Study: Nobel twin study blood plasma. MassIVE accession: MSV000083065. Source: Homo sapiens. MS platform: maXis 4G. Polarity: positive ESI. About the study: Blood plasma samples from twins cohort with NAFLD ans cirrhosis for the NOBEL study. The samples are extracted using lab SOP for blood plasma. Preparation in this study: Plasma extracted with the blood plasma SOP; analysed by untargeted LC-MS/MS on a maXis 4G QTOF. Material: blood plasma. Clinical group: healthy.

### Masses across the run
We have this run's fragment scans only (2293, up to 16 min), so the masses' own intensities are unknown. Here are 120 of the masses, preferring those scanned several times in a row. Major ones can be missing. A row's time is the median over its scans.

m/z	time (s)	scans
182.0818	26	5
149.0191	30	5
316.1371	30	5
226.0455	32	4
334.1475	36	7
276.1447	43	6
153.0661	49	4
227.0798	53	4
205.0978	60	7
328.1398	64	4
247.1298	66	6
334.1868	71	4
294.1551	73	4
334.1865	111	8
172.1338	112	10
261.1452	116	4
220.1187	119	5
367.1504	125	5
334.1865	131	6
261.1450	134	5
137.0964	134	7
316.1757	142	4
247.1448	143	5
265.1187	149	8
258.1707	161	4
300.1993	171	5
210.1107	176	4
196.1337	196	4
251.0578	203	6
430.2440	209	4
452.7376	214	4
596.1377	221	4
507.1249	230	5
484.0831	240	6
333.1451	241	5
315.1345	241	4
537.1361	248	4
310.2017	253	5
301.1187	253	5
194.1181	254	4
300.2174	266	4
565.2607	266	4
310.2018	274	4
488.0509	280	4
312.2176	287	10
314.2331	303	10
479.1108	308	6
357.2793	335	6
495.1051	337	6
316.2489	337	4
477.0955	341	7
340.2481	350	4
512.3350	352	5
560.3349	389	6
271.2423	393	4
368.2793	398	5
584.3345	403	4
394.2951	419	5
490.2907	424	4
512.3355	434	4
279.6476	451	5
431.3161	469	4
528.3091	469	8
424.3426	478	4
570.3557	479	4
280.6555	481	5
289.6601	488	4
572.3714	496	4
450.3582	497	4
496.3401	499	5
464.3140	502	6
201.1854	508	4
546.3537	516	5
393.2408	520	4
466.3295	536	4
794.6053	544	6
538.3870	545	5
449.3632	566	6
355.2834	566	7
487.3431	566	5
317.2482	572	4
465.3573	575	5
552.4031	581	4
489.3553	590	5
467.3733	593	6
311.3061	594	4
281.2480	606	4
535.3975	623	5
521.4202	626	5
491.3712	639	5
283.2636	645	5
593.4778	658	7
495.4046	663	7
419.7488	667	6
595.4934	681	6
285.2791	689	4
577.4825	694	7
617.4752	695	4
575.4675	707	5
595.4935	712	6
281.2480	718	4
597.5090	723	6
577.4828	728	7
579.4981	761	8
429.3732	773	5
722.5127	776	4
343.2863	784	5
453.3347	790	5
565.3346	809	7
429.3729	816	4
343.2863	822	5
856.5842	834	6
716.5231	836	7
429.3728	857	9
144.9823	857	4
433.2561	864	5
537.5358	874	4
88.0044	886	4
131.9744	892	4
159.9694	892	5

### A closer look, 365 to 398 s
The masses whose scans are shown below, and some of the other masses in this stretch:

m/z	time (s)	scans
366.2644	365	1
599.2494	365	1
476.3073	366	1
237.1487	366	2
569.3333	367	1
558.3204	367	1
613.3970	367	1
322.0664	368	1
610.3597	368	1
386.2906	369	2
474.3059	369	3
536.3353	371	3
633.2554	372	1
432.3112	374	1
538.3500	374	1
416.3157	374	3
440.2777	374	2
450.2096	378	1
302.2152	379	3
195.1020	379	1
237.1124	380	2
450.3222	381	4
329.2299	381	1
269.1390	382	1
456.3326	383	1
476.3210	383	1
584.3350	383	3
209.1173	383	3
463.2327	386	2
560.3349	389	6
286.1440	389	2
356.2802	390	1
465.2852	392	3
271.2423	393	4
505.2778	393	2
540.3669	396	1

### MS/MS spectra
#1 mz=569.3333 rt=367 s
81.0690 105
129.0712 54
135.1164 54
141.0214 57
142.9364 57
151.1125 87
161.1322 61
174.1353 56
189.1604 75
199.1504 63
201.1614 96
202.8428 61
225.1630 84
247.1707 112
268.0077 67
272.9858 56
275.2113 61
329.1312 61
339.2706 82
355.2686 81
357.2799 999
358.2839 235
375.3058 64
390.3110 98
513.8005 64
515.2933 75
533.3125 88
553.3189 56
Tentatively CC(CCC(=O)O)C1CCC2C3C(O)CC4CC(OC5OC(C(=O)O)C(O)C(O)C5O)CCC4(C)C3CCC12C or a related isomer (C30H48O10, [M+H]+). Class: Steroids and steroid derivatives.
Peak assignments: 533.3125: C30H45O8+ (loss of 2 H2O); 375.3058: C28H39+; 357.2799: C24H37O2+; 247.1707: C16H23O2+; 161.1322: C12H17+; 151.1125: C10H15O+; 135.1164: C10H15+

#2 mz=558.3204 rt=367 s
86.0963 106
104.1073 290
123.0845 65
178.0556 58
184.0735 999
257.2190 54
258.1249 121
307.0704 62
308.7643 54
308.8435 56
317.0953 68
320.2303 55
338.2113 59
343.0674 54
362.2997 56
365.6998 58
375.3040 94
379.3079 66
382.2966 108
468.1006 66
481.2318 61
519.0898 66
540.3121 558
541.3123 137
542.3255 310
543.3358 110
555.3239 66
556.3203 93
Ion formula C28H49NO8P+; adduct and structure open.
Peak assignments: 540.3121: C28H47NO7P+ (loss of H2O); 382.2966: C22H40NO4+; 375.3040: C21H44O3P+; 338.2113: C15H33NO5P+; 258.1249: C12H21NO3P+; 184.0735: C5H15NO4P+; 104.1073: C5H14NO+; 86.0963: C5H12N+

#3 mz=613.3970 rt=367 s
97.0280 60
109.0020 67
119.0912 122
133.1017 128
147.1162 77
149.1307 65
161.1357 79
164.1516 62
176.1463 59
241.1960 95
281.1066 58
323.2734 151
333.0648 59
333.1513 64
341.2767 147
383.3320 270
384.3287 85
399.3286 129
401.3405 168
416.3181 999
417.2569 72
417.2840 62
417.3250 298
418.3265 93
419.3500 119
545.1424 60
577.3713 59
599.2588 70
Ion formula C33H57O10+; adduct and structure open. A better scan would help confirm this.

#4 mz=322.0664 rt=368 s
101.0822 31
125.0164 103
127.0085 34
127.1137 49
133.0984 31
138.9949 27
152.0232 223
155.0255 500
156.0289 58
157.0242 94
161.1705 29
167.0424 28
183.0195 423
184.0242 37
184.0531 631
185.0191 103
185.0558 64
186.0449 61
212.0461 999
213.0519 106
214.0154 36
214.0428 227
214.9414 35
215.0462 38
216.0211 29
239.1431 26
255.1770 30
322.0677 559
C16H16ClNO2S, seen as [M+H]+. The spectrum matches Clopidogrel, COC(=O)C(c1ccccc1Cl)N1CCc2sccc2C1 (MSI level 2). Class: Organic acids and derivatives / Carboxylic acids and derivatives.
Peak assignments: 322.0677: precursor; 214.0428: C13H9ClN+; 185.0191: C9H10ClS+; 184.0531: C9H11ClNO+; 155.0255: C8H8ClO+; 125.0164: C7H6Cl+ chlorobenzyl

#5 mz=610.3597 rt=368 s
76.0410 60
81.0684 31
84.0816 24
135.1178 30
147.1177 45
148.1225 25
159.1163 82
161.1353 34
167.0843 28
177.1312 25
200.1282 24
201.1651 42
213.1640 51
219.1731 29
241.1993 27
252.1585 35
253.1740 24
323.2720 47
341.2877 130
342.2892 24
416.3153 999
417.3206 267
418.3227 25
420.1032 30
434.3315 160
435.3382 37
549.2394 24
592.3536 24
Likely formula C32H51NO10 ([M+H]+, ion C32H52NO10+). A better scan would help confirm this.
Possible structures for C32H51NO10 [M+H]+ (probability): 18% CC(CCC(=O)NCC(=O)O)C1CCC2C3CCC4CC(OC5OC(C(=O)O)C(O)C(O)C5O)CCC4(C)C3CCC12C; 82% something else
Peak assignments: 416.3153: C26H42NO3+; 213.1640: C16H21+; 201.1651: C15H21+; 159.1163: C12H15+; 147.1177: C11H15+

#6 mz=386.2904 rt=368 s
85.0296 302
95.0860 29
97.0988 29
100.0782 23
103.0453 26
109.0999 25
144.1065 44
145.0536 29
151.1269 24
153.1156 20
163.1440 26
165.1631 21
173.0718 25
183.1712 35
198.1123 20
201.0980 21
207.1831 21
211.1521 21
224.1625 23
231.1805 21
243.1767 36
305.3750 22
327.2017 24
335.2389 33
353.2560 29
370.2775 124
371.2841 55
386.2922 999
Ion formula probably C21H40NO5+.

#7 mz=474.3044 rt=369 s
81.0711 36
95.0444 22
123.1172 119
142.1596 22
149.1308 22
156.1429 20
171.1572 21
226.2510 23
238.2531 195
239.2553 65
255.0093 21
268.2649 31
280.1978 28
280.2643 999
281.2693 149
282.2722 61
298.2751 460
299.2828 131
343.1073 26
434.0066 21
Ion formula probably C24H44NO8+.
Peak assignments: 298.2751: C18H36NO2+; 280.2643: C18H34NO+; 238.2531: C16H32N+; 123.1172: C9H15+

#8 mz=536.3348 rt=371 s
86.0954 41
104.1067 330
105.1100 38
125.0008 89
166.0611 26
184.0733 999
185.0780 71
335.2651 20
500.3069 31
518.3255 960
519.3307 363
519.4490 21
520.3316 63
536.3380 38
Likely formula C26H50NO8P ([M+H]+, ion C26H51NO8P+). Class: Glycerophospholipids.
Peak assignments: 536.3380: precursor; 518.3255: C26H49NO7P+ (loss of H2O); 184.0733: C5H15NO4P+; 125.0008: C2H6O4P+; 104.1067: C5H14NO+

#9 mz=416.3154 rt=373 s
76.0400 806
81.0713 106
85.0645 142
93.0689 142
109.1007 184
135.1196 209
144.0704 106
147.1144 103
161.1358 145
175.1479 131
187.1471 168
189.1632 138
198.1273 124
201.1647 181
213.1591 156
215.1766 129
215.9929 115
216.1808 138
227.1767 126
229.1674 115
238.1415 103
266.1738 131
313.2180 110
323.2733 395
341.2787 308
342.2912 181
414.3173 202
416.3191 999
Ion formula C26H42NO3+; adduct and structure open.

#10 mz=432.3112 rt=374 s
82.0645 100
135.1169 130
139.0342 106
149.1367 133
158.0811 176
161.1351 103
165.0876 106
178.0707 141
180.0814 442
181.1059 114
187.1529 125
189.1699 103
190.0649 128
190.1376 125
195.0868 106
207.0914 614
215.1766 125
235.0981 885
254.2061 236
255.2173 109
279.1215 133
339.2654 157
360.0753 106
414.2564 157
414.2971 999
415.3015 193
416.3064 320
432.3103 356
Ion formula C26H42NO4+; adduct and structure open.

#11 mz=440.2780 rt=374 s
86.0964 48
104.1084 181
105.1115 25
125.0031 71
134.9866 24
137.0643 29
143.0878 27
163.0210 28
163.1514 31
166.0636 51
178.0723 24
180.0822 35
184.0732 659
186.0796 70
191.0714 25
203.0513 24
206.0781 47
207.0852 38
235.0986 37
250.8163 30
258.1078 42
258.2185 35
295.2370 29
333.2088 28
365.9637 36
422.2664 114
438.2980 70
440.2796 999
Fragments are those of a lysophosphatidylcholine. Mass fits LPC 12:0, C20H42NO7P, as [M+H]+. The spectrum gives chain length, not branching or attachment site.
Peak assignments: 440.2796: precursor; 422.2664: C20H41NO6P+ (loss of H2O); 184.0732: C5H15NO4P+; 166.0636: C5H13NO3P+; 86.0964: C5H12N+

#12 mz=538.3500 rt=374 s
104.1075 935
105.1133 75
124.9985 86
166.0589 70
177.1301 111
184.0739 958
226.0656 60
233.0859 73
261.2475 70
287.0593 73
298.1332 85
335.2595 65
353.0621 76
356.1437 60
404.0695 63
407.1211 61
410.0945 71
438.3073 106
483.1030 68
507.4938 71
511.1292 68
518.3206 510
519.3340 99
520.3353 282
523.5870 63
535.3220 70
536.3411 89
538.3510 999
Likely the lipid LPC 18:1;O (C26H52NO8P, [M+H]+).
Peak assignments: 538.3510: precursor; 184.0739: C5H15NO4P+; 104.1075: C5H14NO+

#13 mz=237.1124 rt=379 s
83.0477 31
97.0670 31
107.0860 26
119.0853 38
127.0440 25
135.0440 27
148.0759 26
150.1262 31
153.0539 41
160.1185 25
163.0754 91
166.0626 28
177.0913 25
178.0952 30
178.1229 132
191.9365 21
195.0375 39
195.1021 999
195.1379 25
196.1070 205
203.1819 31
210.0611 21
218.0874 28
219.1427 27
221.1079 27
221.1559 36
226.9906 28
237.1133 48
Ion formula probably C13H17O4+. A better scan would help confirm this.
Peak assignments: 237.1133: precursor; 195.1021: C11H15O3+ (loss of C2H2O); 163.0754: C10H11O2+ (loss of C3H6O2)

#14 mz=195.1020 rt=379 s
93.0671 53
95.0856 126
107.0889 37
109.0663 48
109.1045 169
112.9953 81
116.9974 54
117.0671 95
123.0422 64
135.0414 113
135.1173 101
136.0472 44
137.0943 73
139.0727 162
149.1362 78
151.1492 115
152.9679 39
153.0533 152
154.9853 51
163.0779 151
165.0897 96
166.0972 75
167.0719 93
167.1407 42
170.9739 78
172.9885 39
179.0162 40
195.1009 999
Ion formula probably C11H15O3+.

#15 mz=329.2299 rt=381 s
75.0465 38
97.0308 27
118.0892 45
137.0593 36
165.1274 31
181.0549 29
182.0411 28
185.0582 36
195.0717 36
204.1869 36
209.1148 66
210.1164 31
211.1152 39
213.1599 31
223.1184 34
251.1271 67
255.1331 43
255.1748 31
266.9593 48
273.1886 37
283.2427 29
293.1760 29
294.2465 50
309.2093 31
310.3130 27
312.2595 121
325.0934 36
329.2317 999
Ion formula probably C16H34NaO5+. Another ion of the same compound would help confirm this.

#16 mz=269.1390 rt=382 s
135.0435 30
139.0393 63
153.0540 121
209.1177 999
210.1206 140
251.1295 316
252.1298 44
Likely formula C14H20O5 ([M+H]+, ion C14H21O5+). A better scan would help confirm this.
Peak assignments: 209.1177: C12H17O3+ (loss of C2H4O2); 153.0540: C8H9O3+; 139.0393: C7H7O3+

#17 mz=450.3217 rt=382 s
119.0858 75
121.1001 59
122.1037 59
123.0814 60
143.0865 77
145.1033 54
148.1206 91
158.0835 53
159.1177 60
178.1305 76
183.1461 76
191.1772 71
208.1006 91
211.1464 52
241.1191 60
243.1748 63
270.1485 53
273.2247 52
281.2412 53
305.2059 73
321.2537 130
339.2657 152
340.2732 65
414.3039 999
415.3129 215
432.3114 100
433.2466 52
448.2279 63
Ion formula C26H44NO5+; adduct and structure open.

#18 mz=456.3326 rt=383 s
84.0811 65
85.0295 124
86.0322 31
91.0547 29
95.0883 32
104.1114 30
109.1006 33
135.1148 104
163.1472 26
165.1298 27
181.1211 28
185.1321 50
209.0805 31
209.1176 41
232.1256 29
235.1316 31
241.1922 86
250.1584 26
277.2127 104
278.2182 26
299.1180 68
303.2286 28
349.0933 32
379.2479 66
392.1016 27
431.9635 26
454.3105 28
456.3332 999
Ion formula probably C25H46NO6+. A better scan would help confirm this.

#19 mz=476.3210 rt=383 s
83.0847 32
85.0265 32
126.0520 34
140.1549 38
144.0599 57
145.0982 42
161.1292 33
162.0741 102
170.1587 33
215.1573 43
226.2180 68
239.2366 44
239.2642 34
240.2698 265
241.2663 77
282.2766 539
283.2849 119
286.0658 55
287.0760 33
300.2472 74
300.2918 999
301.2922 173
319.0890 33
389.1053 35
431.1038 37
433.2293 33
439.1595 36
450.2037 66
Ion formula probably C24H46NO8+. A better scan would help confirm this.

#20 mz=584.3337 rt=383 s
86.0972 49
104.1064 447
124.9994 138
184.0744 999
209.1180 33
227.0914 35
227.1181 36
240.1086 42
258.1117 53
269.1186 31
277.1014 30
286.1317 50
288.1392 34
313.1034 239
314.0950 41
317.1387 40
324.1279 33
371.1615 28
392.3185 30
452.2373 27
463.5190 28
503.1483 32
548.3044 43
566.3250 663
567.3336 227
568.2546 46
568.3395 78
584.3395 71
Likely formula C30H50NO8P ([M+H]+, ion C30H51NO8P+). Class: Glycerophospholipids.
Peak assignments: 584.3395: precursor; 567.3336: C30H50NO7P+•; 566.3250: C30H49NO7P+ (loss of H2O); 314.0950: C17H17NO3P+; 258.1117: C8H21NO6P+; 184.0744: C5H15NO4P+; 124.9994: C2H6O4P+; 104.1064: C5H14NO+; 86.0972: C5H12N+

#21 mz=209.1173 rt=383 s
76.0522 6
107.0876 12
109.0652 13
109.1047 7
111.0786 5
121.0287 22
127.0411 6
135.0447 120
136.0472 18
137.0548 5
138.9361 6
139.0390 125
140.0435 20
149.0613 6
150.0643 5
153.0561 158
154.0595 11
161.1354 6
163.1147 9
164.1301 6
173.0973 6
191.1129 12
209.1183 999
Ion formula C12H17O3+; adduct and structure open. A better scan would help confirm this.
Peak assignments: 209.1183: precursor; 139.0390: C7H7O3+ (loss of C5H10); 135.0447: C8H7O2+ (loss of C4H10O); 121.0287: C7H5O2+ (loss of C5H12O); 109.0652: C7H9O+

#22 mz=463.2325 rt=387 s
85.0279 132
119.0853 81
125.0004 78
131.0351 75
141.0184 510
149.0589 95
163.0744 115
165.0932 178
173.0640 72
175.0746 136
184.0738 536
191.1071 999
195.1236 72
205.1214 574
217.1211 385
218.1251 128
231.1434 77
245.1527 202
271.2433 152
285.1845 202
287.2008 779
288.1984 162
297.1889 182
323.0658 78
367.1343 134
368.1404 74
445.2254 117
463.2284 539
Neutral losses: C6H8O6 to 287.2008. By mass alone: 119.0853 C9H11+, 85.0279 C4H5O2+.

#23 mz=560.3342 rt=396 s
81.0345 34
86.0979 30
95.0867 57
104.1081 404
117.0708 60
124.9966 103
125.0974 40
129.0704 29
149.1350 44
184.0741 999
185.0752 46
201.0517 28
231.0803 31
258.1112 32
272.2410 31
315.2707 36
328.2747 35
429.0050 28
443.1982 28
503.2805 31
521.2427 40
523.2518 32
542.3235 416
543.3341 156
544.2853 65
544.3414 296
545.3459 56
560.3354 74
Likely the lipid LPC 20:4;O (C28H50NO8P, [M+H]+).
Peak assignments: 560.3354: precursor; 543.3341: C28H50NO7P+•; 542.3235: C28H49NO7P+ (loss of H2O); 184.0741: C5H15NO4P+; 117.0708: C9H9+; 104.1081: C5H14NO+

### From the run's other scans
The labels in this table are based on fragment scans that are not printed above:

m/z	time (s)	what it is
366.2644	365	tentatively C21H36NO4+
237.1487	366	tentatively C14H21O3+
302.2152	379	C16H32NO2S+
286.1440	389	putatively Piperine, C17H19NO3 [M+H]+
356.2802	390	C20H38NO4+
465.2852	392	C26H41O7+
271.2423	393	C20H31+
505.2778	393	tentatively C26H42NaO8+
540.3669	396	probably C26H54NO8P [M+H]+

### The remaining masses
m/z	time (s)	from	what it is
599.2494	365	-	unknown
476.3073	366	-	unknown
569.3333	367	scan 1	tentatively CC(CCC(=O)O)C1CCC2C3C(O)CC4CC(OC5OC(C(=O)O)C(O)C(O)C5O)CCC4(C)C3CCC12C or an isomer, C30H48O10 [M+H]+
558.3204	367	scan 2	C28H49NO8P+
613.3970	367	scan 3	probably C33H57O10+
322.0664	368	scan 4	putatively Clopidogrel, C16H16ClNO2S [M+H]+
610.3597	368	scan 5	probably C32H51NO10 [M+H]+
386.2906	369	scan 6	tentatively C21H40NO5+
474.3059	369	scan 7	tentatively C24H44NO8+
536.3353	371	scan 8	probably C26H50NO8P [M+H]+
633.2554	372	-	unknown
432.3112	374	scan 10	probably C26H42NO4+
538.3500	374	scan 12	likely LPC 18:1;O, C26H52NO8P [M+H]+
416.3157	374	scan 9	probably C26H42NO3+
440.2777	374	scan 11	LPC 12:0, C20H42NO7P [M+H]+
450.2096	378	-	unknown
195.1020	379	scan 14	tentatively C11H15O3+
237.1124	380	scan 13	tentatively C13H17O4+
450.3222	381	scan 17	probably C26H44NO5+
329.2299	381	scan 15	tentatively C16H34NaO5+
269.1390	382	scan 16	probably C14H20O5 [M+H]+
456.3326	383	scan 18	tentatively C25H46NO6+
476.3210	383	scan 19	tentatively C24H46NO8+
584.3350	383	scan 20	probably C30H50NO8P [M+H]+
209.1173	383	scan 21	probably C12H17O3+
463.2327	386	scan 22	unknown
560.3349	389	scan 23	likely LPC 20:4;O, C28H50NO8P [M+H]+